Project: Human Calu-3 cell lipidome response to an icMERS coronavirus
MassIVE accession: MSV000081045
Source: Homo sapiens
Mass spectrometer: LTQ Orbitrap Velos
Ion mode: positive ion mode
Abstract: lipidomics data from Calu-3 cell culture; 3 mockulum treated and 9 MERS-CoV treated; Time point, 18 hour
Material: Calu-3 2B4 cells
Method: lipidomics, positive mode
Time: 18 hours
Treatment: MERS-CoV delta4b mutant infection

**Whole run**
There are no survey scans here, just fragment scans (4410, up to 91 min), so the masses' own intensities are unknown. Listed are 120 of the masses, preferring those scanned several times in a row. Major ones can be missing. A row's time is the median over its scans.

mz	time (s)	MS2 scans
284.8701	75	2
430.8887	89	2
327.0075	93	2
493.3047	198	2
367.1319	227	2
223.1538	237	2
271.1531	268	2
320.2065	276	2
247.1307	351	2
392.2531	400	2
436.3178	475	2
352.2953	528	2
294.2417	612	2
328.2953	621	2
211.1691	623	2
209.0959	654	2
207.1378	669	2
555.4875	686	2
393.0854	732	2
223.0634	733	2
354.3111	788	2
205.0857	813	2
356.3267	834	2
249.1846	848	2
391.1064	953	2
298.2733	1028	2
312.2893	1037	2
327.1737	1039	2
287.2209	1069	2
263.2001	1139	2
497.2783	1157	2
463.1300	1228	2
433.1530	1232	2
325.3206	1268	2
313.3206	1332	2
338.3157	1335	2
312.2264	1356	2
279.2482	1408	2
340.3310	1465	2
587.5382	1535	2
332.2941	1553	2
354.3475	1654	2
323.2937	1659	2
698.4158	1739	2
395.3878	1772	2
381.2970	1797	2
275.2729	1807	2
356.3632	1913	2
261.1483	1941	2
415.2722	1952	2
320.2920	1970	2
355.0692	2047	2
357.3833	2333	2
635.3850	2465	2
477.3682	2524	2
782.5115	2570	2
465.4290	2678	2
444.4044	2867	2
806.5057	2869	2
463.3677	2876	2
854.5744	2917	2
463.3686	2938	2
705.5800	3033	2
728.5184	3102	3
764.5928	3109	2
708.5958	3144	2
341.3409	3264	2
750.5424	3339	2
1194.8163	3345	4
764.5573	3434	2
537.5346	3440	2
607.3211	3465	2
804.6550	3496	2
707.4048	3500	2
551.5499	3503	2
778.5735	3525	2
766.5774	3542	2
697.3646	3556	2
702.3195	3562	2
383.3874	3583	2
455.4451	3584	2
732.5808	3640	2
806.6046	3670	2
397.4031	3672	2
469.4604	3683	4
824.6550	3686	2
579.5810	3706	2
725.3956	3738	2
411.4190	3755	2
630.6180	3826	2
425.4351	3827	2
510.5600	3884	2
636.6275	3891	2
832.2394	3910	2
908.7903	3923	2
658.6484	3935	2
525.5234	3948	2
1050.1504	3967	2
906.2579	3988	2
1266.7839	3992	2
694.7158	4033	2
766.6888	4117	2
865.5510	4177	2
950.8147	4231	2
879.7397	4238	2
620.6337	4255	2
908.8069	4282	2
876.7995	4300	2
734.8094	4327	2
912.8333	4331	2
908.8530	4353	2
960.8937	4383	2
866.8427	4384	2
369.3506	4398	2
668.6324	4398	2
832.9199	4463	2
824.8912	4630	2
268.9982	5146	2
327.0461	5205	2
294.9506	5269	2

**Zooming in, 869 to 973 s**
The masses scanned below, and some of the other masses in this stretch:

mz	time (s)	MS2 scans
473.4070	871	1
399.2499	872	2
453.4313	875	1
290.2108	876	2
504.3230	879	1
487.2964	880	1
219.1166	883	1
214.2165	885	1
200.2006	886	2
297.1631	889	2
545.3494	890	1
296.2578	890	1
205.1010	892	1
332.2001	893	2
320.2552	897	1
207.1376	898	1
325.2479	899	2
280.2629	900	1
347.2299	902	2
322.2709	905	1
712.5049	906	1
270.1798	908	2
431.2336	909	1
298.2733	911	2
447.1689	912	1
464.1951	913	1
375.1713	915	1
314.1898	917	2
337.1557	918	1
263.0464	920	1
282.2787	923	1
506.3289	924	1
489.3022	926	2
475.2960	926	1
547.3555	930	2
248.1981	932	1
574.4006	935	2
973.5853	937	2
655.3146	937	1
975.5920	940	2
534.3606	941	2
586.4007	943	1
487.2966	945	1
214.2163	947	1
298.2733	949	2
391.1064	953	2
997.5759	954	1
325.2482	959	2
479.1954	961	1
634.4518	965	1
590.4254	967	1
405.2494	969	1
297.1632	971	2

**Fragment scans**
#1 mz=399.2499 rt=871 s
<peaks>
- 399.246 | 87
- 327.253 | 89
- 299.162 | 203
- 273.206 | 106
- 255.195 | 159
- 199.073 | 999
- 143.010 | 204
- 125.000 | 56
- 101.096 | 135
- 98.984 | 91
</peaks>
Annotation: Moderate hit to Tri(butoxyethyl)phosphate, CCCCOCCOP(=O)(OCCOCCCC)OCCOCCCC; C18H39O7P as [M+H]+. The formula is firmer than the structure. (Organic phosphoric acids and derivatives).
Peaks: m/z 98.984 H4O4P+; m/z 101.096 C6H13O+; m/z 125.000 C2H6O4P+; m/z 143.010 C2H8O5P+; m/z 199.073 C6H16O5P+; m/z 299.162 C12H28O6P+; m/z 399.246 C18H40O7P+ precursor

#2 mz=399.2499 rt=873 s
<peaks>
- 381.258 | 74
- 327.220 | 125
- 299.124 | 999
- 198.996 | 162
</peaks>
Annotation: Ion formula C18H40O7P+; adduct and structure open. A better scan would help confirm this.

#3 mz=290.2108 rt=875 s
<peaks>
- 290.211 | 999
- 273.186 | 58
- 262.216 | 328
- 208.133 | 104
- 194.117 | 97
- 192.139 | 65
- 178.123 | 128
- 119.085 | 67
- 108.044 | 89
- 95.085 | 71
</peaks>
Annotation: Ion formula C18H28NO2+; adduct and structure open. Confidence 0.96.
Peaks: m/z 95.085 C7H11+; m/z 108.044 C6H6NO+; m/z 119.085 C9H11+; m/z 178.123 C11H16NO+; m/z 192.139 C12H18NO+ (loss of C6H10O); m/z 194.117 C11H16NO2+ (loss of C7H12); m/z 208.133 C12H18NO2+ (loss of C6H10); m/z 262.216 C17H28NO+ (loss of CO); m/z 290.211 C18H28NO2+ precursor

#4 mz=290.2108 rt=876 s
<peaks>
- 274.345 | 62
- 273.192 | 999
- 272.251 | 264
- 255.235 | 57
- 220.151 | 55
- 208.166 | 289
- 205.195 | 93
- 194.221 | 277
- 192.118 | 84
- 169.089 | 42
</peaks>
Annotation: Tentative composition C18H28NO2+. Some main peaks are unassigned, so the spectrum may be mixed.

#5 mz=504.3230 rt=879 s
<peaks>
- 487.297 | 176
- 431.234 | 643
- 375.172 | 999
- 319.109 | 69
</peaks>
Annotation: Tentative composition C29H47NO4P+. Confidence 0.59.
Peaks: m/z 319.109 C17H20O4P+; m/z 375.172 C21H28O4P+; m/z 431.234 C25H36O4P+ (loss of C4H11N); m/z 487.297 C29H44O4P+ (loss of NH3)
Possible structures for C29H43O4P [M+NH4]+ (probability): 0.47 CC(C)(C)c1cc2c(c(C(C)(C)C)c1)OP(=O)(O)Oc1c(cc(C(C)(C)C)cc1C(C)(C)C)C2; 0.53 not listed

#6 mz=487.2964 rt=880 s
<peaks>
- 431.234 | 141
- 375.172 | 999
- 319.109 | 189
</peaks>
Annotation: [M+H]+ of C29H43O4P; best candidate, uncertain: CC(C)(C)c1cc2c(c(C(C)(C)C)c1)OP(=O)(O)Oc1c(cc(C(C)(C)C)cc1C(C)(C)C)C2. Confidence 0.54. Class: Organic phosphoric acids and derivatives.
Peaks: m/z 319.109 C17H20O4P+; m/z 375.172 C21H28O4P+; m/z 431.234 C25H36O4P+ (loss of C4H8)
Possible structures for C29H43O4P [M+H]+ (probability): 0.54 CC(C)(C)c1cc2c(c(C(C)(C)C)c1)OP(=O)(O)Oc1c(cc(C(C)(C)C)cc1C(C)(C)C)C2; 0.04 CC(C)(C)c1ccc2c(C(C)(C)C)c1Cc1c(C(C)(C)C)ccc(c1C(C)(C)C)OP(=O)(O)O2; 0.04 COP1(=O)Oc2c(cc(C(C)(C)C)cc2C(C)(C)C)-c2cc(C(C)(C)C)cc(C(C)(C)C)c2O1; 0.04 CC(C)(C)c1cc2c(c(C(C)(C)C)c1)Cc1c(cc(C(C)(C)C)cc1C(C)(C)C)OP(=O)(O)O2; 0.34 not listed

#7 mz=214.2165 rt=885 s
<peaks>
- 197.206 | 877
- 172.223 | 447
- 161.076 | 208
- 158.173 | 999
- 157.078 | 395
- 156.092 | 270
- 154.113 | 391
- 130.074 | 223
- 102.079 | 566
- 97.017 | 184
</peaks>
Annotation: Tentative composition C13H28NO+. A better scan would help confirm this. Some main peaks are unassigned, so the spectrum may be mixed.

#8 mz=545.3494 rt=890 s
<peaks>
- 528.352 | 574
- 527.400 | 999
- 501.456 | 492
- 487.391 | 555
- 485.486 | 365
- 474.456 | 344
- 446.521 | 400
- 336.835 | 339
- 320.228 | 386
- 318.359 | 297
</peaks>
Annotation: Tentative composition C31H50N2O4P+. This ion alone may not settle the call. Some main peaks are unassigned, so the spectrum may be mixed.

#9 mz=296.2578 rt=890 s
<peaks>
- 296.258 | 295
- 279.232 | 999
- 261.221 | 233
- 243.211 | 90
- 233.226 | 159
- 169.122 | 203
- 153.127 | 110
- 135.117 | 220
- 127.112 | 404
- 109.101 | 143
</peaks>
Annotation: Ion formula C18H34NO2+; adduct and structure open. Confidence 0.98.
Peaks: m/z 109.101 C8H13+; m/z 127.112 C8H15O+; m/z 135.117 C10H15+; m/z 153.127 C10H17O+; m/z 169.122 C10H17O2+; m/z 233.226 C17H29+ (loss of CH5NO2); m/z 243.211 C18H27+ (loss of 2 H2O + NH3); m/z 261.221 C18H29O+ (loss of H2O + NH3); m/z 279.232 C18H31O2+ (loss of NH3); m/z 296.258 C18H34NO2+ precursor

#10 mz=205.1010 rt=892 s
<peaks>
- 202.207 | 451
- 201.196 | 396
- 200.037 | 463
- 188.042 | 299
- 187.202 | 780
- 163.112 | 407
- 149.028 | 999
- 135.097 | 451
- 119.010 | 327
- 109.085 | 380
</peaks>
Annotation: Unknown.

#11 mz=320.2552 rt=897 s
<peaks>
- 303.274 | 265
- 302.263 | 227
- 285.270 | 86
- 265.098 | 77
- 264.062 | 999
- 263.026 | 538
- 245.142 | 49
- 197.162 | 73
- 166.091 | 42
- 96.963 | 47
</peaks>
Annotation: Tentative composition C18H35NNaO2+. This ion alone may not settle the call. Some main peaks are unassigned, so the spectrum may be mixed.

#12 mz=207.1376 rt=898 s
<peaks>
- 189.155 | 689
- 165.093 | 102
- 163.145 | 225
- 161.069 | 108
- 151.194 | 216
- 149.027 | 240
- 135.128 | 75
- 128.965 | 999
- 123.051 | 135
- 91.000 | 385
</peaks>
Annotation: Ion formula C13H19O2+; adduct and structure open. A better scan would help confirm this. Some main peaks are unassigned, so the spectrum may be mixed.

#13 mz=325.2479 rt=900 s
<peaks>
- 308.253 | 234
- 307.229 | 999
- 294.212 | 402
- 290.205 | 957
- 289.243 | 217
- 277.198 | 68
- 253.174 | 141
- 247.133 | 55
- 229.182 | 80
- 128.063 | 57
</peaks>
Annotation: Tentative composition C18H33N2O3+. A better scan would help confirm this. Some main peaks are unassigned, so the spectrum may be mixed.

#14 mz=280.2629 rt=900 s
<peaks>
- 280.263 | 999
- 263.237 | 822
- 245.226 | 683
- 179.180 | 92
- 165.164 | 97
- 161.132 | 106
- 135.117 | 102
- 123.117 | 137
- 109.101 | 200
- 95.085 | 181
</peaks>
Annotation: Tentatively the lipid FA 18:2 amide (C18H33NO, [M+H]+). Confidence 0.67.
Peaks: m/z 95.085 C7H11+; m/z 109.101 C8H13+; m/z 123.117 C9H15+; m/z 135.117 C10H15+; m/z 165.164 C12H21+; m/z 179.180 C13H23+; m/z 245.226 C18H29+ (loss of H2O + NH3); m/z 263.237 C18H31O+ (loss of NH3); m/z 280.263 C18H34NO+ precursor

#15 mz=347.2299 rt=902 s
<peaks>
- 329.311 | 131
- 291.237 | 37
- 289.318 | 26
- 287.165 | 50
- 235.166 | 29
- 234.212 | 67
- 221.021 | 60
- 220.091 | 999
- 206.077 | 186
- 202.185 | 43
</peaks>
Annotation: Tentative composition C18H32N2NaO3+. This ion alone may not settle the call. Some main peaks are unassigned, so the spectrum may be mixed.

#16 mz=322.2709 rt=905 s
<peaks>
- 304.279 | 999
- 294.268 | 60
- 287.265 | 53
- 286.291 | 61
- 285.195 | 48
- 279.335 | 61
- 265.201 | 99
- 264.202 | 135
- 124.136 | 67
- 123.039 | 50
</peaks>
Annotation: Tentative composition C18H37NNaO2+. This ion alone may not settle the call.

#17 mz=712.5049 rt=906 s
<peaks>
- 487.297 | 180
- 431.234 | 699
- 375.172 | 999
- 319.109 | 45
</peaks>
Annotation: Candidate ion formulas, none certain: C43H71NO5P+, score 0.22.

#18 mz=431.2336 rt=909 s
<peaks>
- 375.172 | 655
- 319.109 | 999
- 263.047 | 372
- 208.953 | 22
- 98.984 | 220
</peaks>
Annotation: Precursor loses C4H8 to 375.172. Candidate ion formulas, none certain: C25H36O4P+, score 0.35.

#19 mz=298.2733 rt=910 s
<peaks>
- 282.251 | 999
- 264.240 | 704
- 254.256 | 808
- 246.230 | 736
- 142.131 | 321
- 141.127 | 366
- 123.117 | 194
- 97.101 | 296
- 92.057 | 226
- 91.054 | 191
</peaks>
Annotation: Tentative composition C18H36NO2+. Some main peaks are unassigned, so the spectrum may be mixed.

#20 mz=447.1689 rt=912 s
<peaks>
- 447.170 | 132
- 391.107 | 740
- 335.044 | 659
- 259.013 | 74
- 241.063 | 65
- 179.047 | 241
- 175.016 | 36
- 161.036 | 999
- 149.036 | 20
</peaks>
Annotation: Precursor loses C4H8 to 391.107. Candidate ion formulas, none certain: C20H33O7P2+, score 0.41; C25H29NaO4P+, score 0.09.

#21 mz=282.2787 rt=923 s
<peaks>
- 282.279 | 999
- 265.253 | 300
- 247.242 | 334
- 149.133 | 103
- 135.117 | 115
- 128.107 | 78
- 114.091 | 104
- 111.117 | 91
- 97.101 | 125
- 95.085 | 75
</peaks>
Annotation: FA 18:1 amide, C18H35NO, [M+H]+ (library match). Compound class: fatty acid amide.
Peaks: m/z 95.085 C7H11+; m/z 97.101 C7H13+; m/z 111.117 C8H15+; m/z 114.091 C6H12NO+; m/z 128.107 C7H14NO+; m/z 135.117 C10H15+; m/z 149.133 C11H17+; m/z 247.242 C18H31+ (loss of H2O + NH3); m/z 265.253 C18H33O+ (loss of NH3); m/z 282.279 C18H36NO+ precursor

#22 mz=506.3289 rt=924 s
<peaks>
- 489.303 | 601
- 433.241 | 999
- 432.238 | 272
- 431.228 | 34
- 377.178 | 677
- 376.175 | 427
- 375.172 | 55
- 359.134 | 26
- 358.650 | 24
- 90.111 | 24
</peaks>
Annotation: Precursor loses NH3 to 489.303. Candidate ion formulas, none certain: C29H48NO4S+, score 0.52; C32H45ClN3+, score 0.12; C23H49NNaO9+, score 0.10. Under C29H48NO4S+: assigned product ions: 489.303 C29H45O4S+, 433.241 C25H37O4S+, 377.178 C21H29O4S+.

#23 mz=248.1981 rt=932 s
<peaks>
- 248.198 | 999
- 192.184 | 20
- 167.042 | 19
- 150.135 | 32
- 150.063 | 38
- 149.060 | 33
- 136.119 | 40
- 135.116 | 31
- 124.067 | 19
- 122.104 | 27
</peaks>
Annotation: Ion formula C14H27NNaO+; adduct and structure open. This ion alone may not settle the call.

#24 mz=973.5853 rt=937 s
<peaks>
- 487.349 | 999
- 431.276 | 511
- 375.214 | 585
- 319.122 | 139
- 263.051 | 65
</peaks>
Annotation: Tentative composition C58H87O8P2+. A better scan would help confirm this. Confidence 0.82.
Peaks: m/z 319.122 C14H25O4P2+

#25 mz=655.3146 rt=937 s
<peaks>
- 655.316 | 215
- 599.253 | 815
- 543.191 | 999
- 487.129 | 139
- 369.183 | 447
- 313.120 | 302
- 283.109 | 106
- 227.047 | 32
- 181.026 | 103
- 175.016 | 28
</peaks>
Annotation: Precursor loses C4H8 to 599.253. Candidate ion formulas, none certain: C33H53O9P2+, score 0.29.

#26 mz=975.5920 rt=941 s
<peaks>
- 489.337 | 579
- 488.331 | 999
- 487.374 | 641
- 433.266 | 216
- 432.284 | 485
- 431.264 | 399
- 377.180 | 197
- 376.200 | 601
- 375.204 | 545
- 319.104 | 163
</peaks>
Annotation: Tentative composition C58H87O8P2+. What was isolated is the M+2 isotope of that ion.

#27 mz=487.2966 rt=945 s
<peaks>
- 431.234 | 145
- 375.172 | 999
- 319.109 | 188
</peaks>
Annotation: [M+H]+ of C29H43O4P; best candidate, uncertain: CC(C)(C)c1cc2c(c(C(C)(C)C)c1)OP(=O)(O)Oc1c(cc(C(C)(C)C)cc1C(C)(C)C)C2. Confidence 0.54. Class: Organic phosphoric acids and derivatives.
Peaks: m/z 319.109 C17H20O4P+; m/z 375.172 C21H28O4P+; m/z 431.234 C25H36O4P+ (loss of C4H8)
Possible structures for C29H43O4P [M+H]+ (probability): 0.54 CC(C)(C)c1cc2c(c(C(C)(C)C)c1)OP(=O)(O)Oc1c(cc(C(C)(C)C)cc1C(C)(C)C)C2; 0.04 CC(C)(C)c1ccc2c(C(C)(C)C)c1Cc1c(C(C)(C)C)ccc(c1C(C)(C)C)OP(=O)(O)O2; 0.04 COP1(=O)Oc2c(cc(C(C)(C)C)cc2C(C)(C)C)-c2cc(C(C)(C)C)cc(C(C)(C)C)c2O1; 0.04 CC(C)(C)c1cc2c(c(C(C)(C)C)c1)Cc1c(cc(C(C)(C)C)cc1C(C)(C)C)OP(=O)(O)O2; 0.34 not listed

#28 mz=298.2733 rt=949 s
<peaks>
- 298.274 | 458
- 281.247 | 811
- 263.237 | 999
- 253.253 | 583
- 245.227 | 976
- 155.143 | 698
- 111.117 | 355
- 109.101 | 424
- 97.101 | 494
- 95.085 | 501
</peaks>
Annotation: Ion formula C18H36NO2+; adduct and structure open. Confidence 1.00. Class: Fatty Acyls.
Peaks: m/z 95.085 C7H11+; m/z 97.101 C7H13+; m/z 109.101 C8H13+; m/z 111.117 C8H15+; m/z 155.143 C10H19O+; m/z 245.227 C18H29+ (loss of 2 H2O + NH3); m/z 253.253 C17H33O+ (loss of CH3NO); m/z 263.237 C18H31O+ (loss of H2O + NH3); m/z 281.247 C18H33O2+ (loss of NH3); m/z 298.274 C18H36NO2+ precursor

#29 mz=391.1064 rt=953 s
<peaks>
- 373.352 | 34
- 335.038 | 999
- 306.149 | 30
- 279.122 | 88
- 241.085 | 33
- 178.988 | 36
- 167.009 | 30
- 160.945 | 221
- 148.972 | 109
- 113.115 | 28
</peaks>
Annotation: Tentative composition C21H21NaO4P+. This ion alone may not settle the call. Some main peaks are unassigned, so the spectrum may be mixed.

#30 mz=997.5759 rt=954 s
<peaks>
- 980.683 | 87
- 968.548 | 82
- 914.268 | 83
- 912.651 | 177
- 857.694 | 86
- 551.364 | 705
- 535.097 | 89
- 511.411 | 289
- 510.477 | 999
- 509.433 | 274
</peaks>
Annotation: Tentative composition C52H87N2O12S2+. What was isolated is the M+2 isotope of that ion. Confidence 0.62.

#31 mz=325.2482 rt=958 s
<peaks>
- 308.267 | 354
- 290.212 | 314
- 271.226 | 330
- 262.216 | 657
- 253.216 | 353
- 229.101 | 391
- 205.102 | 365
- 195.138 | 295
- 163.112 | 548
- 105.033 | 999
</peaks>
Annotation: Tentative composition C18H33N2O3+. A better scan would help confirm this. Confidence 0.73.
Peaks: m/z 105.033 C7H5O+; m/z 163.112 C11H15O+; m/z 195.138 C12H19O2+; m/z 253.216 C16H29O2+ (loss of C2H4N2O); m/z 262.216 C17H28NO+ (loss of CH5NO2); m/z 271.226 C16H31O3+ (loss of C2H2N2); m/z 290.212 C18H28NO2+ (loss of H2O + NH3)

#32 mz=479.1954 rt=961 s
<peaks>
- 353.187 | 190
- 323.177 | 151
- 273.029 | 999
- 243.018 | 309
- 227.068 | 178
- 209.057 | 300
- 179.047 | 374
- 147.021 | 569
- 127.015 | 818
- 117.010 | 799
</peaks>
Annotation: Ion C21H37O8P2+, likely [M+H]+ of C21H36O8P2; structure open. Confidence 0.81.
Peaks: m/z 127.015 C2H8O4P+; m/z 147.021 C5H8O3P+; m/z 179.047 C6H12O4P+; m/z 209.057 C7H14O5P+; m/z 243.018 C6H13O6P2+; m/z 273.029 C7H15O7P2+; m/z 323.177 C18H28O3P+; m/z 353.187 C19H30O4P+
Possible structures for C21H36O8P2 [M+H]+ (probability): 0.13 COP(=O)(OC)OCC1(CO)COP(Oc2ccc(C(C)(C)C)cc2C(C)(C)C)OC1 (in silico); 0.87 not listed

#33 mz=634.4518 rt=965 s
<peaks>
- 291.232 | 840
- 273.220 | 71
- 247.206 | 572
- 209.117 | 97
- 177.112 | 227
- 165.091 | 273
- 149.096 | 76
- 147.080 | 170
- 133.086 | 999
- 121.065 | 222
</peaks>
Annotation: [M+NH4]+ of C33H60O10; best candidate, uncertain: Nonoxynol-9, CCCCCCCCCc1ccc(OCCOCCOCCOCCOCCOCCOCCOCCOCCO)cc1. Confidence 0.66. Class: Phenol ethers.
Peaks: m/z 121.065 C8H9O+; m/z 133.086 C6H13O3+; m/z 147.080 C10H11O+; m/z 149.096 C10H13O+; m/z 165.091 C10H13O2+; m/z 177.112 C8H17O4+; m/z 209.117 C12H17O3+; m/z 247.206 C17H27O+; m/z 273.220 C19H29O+; m/z 291.232 C19H31O2+
Possible structures for C33H60O10 [M+NH4]+ (probability): 0.66 Nonoxynol-9, CCCCCCCCCc1ccc(OCCOCCOCCOCCOCCOCCOCCOCCOCCO)cc1; 0.06 CCC(C)CC(C)(CC)c1ccc(OCCOCCOCCOCCOCCOCCOCCOCCOCCO)cc1; 0.05 CCC(C)CCC(CC)c1ccc(OCCOCCOCCOCCOCCOCCOCCOCCOCCO)cc1; 0.04 CCCCCCC(C)(C)c1ccc(OCCOCCOCCOCCOCCOCCOCCOCCOCCO)cc1; 0.19 not listed

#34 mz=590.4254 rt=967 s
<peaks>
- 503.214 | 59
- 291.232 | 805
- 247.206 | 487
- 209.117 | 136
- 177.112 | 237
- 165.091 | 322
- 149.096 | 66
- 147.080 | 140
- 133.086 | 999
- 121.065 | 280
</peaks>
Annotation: Tentatively CCCCCCCCCc1ccc(OCCOCCOCCOCCOCCOCCOCCOCCO)cc1 or a related isomer (C31H56O9, [M+NH4]+). Confidence 0.52.
Peaks: m/z 121.065 C8H9O+; m/z 147.080 C10H11O+; m/z 149.096 C10H13O+; m/z 165.091 C10H13O2+; m/z 209.117 C12H17O3+; m/z 247.206 C17H27O+; m/z 291.232 C19H31O2+
Possible structures for C31H56O9 [M+NH4]+ (probability): 0.48 CCCCCCCCCc1ccc(OCCOCCOCCOCCOCCOCCOCCOCCO)cc1; 0.04 CCC(C)CCC(CC)c1ccc(OCCOCCOCCOCCOCCOCCOCCOCCO)cc1; 0.04 CCCCCCC(C)(C)c1ccc(OCCOCCOCCOCCOCCOCCOCCOCCO)cc1; 0.03 CCCCC(CCCC)c1ccc(OCCOCCOCCOCCOCCOCCOCCOCCO)cc1; 0.41 not listed

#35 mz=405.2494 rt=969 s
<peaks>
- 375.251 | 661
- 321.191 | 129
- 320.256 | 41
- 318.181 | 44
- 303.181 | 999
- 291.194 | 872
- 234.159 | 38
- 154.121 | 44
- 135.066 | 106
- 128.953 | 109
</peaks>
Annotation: Small ions: 135.066 C6H7N4+. Candidate ion formulas, none certain: C21H33N4O4+, score 0.13.

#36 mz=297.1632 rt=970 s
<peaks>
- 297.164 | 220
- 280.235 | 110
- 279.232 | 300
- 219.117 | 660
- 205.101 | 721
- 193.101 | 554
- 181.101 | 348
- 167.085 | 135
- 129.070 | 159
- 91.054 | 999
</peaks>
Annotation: Ion formula C23H21+; adduct and structure open. Confidence 0.94.
Peaks: m/z 91.054 C7H7+; m/z 129.070 C10H9+; m/z 167.085 C13H11+; m/z 181.101 C14H13+; m/z 193.101 C15H13+; m/z 205.101 C16H13+ (loss of C7H8); m/z 219.117 C17H15+ (loss of C6H6); m/z 297.164 C23H21+ precursor

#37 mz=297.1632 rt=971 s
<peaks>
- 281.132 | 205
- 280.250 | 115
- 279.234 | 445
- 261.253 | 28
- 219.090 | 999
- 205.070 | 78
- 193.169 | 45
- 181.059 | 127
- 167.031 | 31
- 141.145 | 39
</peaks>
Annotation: Ion formula C23H21+; adduct and structure open. A better scan would help confirm this. Some main peaks are unassigned, so the spectrum may be mixed.

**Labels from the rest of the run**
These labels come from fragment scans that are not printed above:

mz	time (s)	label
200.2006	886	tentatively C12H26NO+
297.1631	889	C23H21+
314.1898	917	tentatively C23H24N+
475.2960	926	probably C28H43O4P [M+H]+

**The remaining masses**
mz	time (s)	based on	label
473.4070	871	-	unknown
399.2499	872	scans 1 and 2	tentatively Tri(butoxyethyl)phosphate or an isomer, C18H39O7P [M+H]+, usually a lab contaminant
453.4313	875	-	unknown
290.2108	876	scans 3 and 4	C18H28NO2+
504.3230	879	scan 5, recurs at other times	tentatively C29H47NO4P+ (perhaps background, or a peak's tail)
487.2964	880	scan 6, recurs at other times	tentatively CC(C)(C)c1cc2c(c(C(C)(C)C)c1)OP(=O)(O)Oc1c(cc(C(C)(C)C)cc1C(C)(C)C)C2, C29H43O4P [M+H]+, usually a lab contaminant (perhaps background, or a peak's tail)
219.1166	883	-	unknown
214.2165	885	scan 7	tentatively C13H28NO+ (the spectrum may be mixed)
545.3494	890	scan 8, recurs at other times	tentatively C31H50N2O4P+ (the spectrum may be mixed) (perhaps background, or a peak's tail)
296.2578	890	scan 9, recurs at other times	C18H34NO2+ (perhaps background, or a peak's tail)
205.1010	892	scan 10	unknown
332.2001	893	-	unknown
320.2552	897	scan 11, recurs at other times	tentatively C18H35NNaO2+ (the spectrum may be mixed) (perhaps background, or a peak's tail)
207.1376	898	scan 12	probably C13H19O2+ (the spectrum may be mixed)
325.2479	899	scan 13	tentatively C18H33N2O3+ (the spectrum may be mixed)
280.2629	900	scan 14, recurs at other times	tentatively FA 18:2 amide, C18H33NO [M+H]+ (perhaps background, or a peak's tail)
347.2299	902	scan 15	tentatively C18H32N2NaO3+ (the spectrum may be mixed)
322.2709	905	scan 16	tentatively C18H37NNaO2+
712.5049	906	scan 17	unknown
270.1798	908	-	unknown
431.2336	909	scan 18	unknown
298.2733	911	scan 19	tentatively C18H36NO2+ (the spectrum may be mixed)
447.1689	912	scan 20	unknown
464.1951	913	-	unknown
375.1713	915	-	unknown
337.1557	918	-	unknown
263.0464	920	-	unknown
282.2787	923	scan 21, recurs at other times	putatively FA 18:1 amide, C18H35NO [M+H]+, usually a lab contaminant (perhaps background, or a peak's tail)
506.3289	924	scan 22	unknown
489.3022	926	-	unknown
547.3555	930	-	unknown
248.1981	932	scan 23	probably C14H27NNaO+
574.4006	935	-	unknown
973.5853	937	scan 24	tentatively C58H87O8P2+
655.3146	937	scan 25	unknown
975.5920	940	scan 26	perhaps an isotope peak of C58H87O8P2+
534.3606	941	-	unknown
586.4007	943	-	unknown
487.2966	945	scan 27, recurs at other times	tentatively CC(C)(C)c1cc2c(c(C(C)(C)C)c1)OP(=O)(O)Oc1c(cc(C(C)(C)C)cc1C(C)(C)C)C2, C29H43O4P [M+H]+, usually a lab contaminant (perhaps background, or a peak's tail)
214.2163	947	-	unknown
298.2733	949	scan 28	C18H36NO2+
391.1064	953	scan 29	tentatively C21H21NaO4P+ (the spectrum may be mixed)
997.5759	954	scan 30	perhaps an isotope peak of C52H87N2O12S2+
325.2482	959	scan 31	tentatively C18H33N2O3+
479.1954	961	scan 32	probably C21H36O8P2 [M+H]+
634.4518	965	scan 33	tentatively Nonoxynol-9, C33H60O10 [M+NH4]+, usually a lab contaminant
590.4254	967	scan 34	tentatively CCCCCCCCCc1ccc(OCCOCCOCCOCCOCCOCCOCCOCCO)cc1 or an isomer, C31H56O9 [M+NH4]+, usually a lab contaminant
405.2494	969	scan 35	unknown
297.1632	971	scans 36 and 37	C23H21+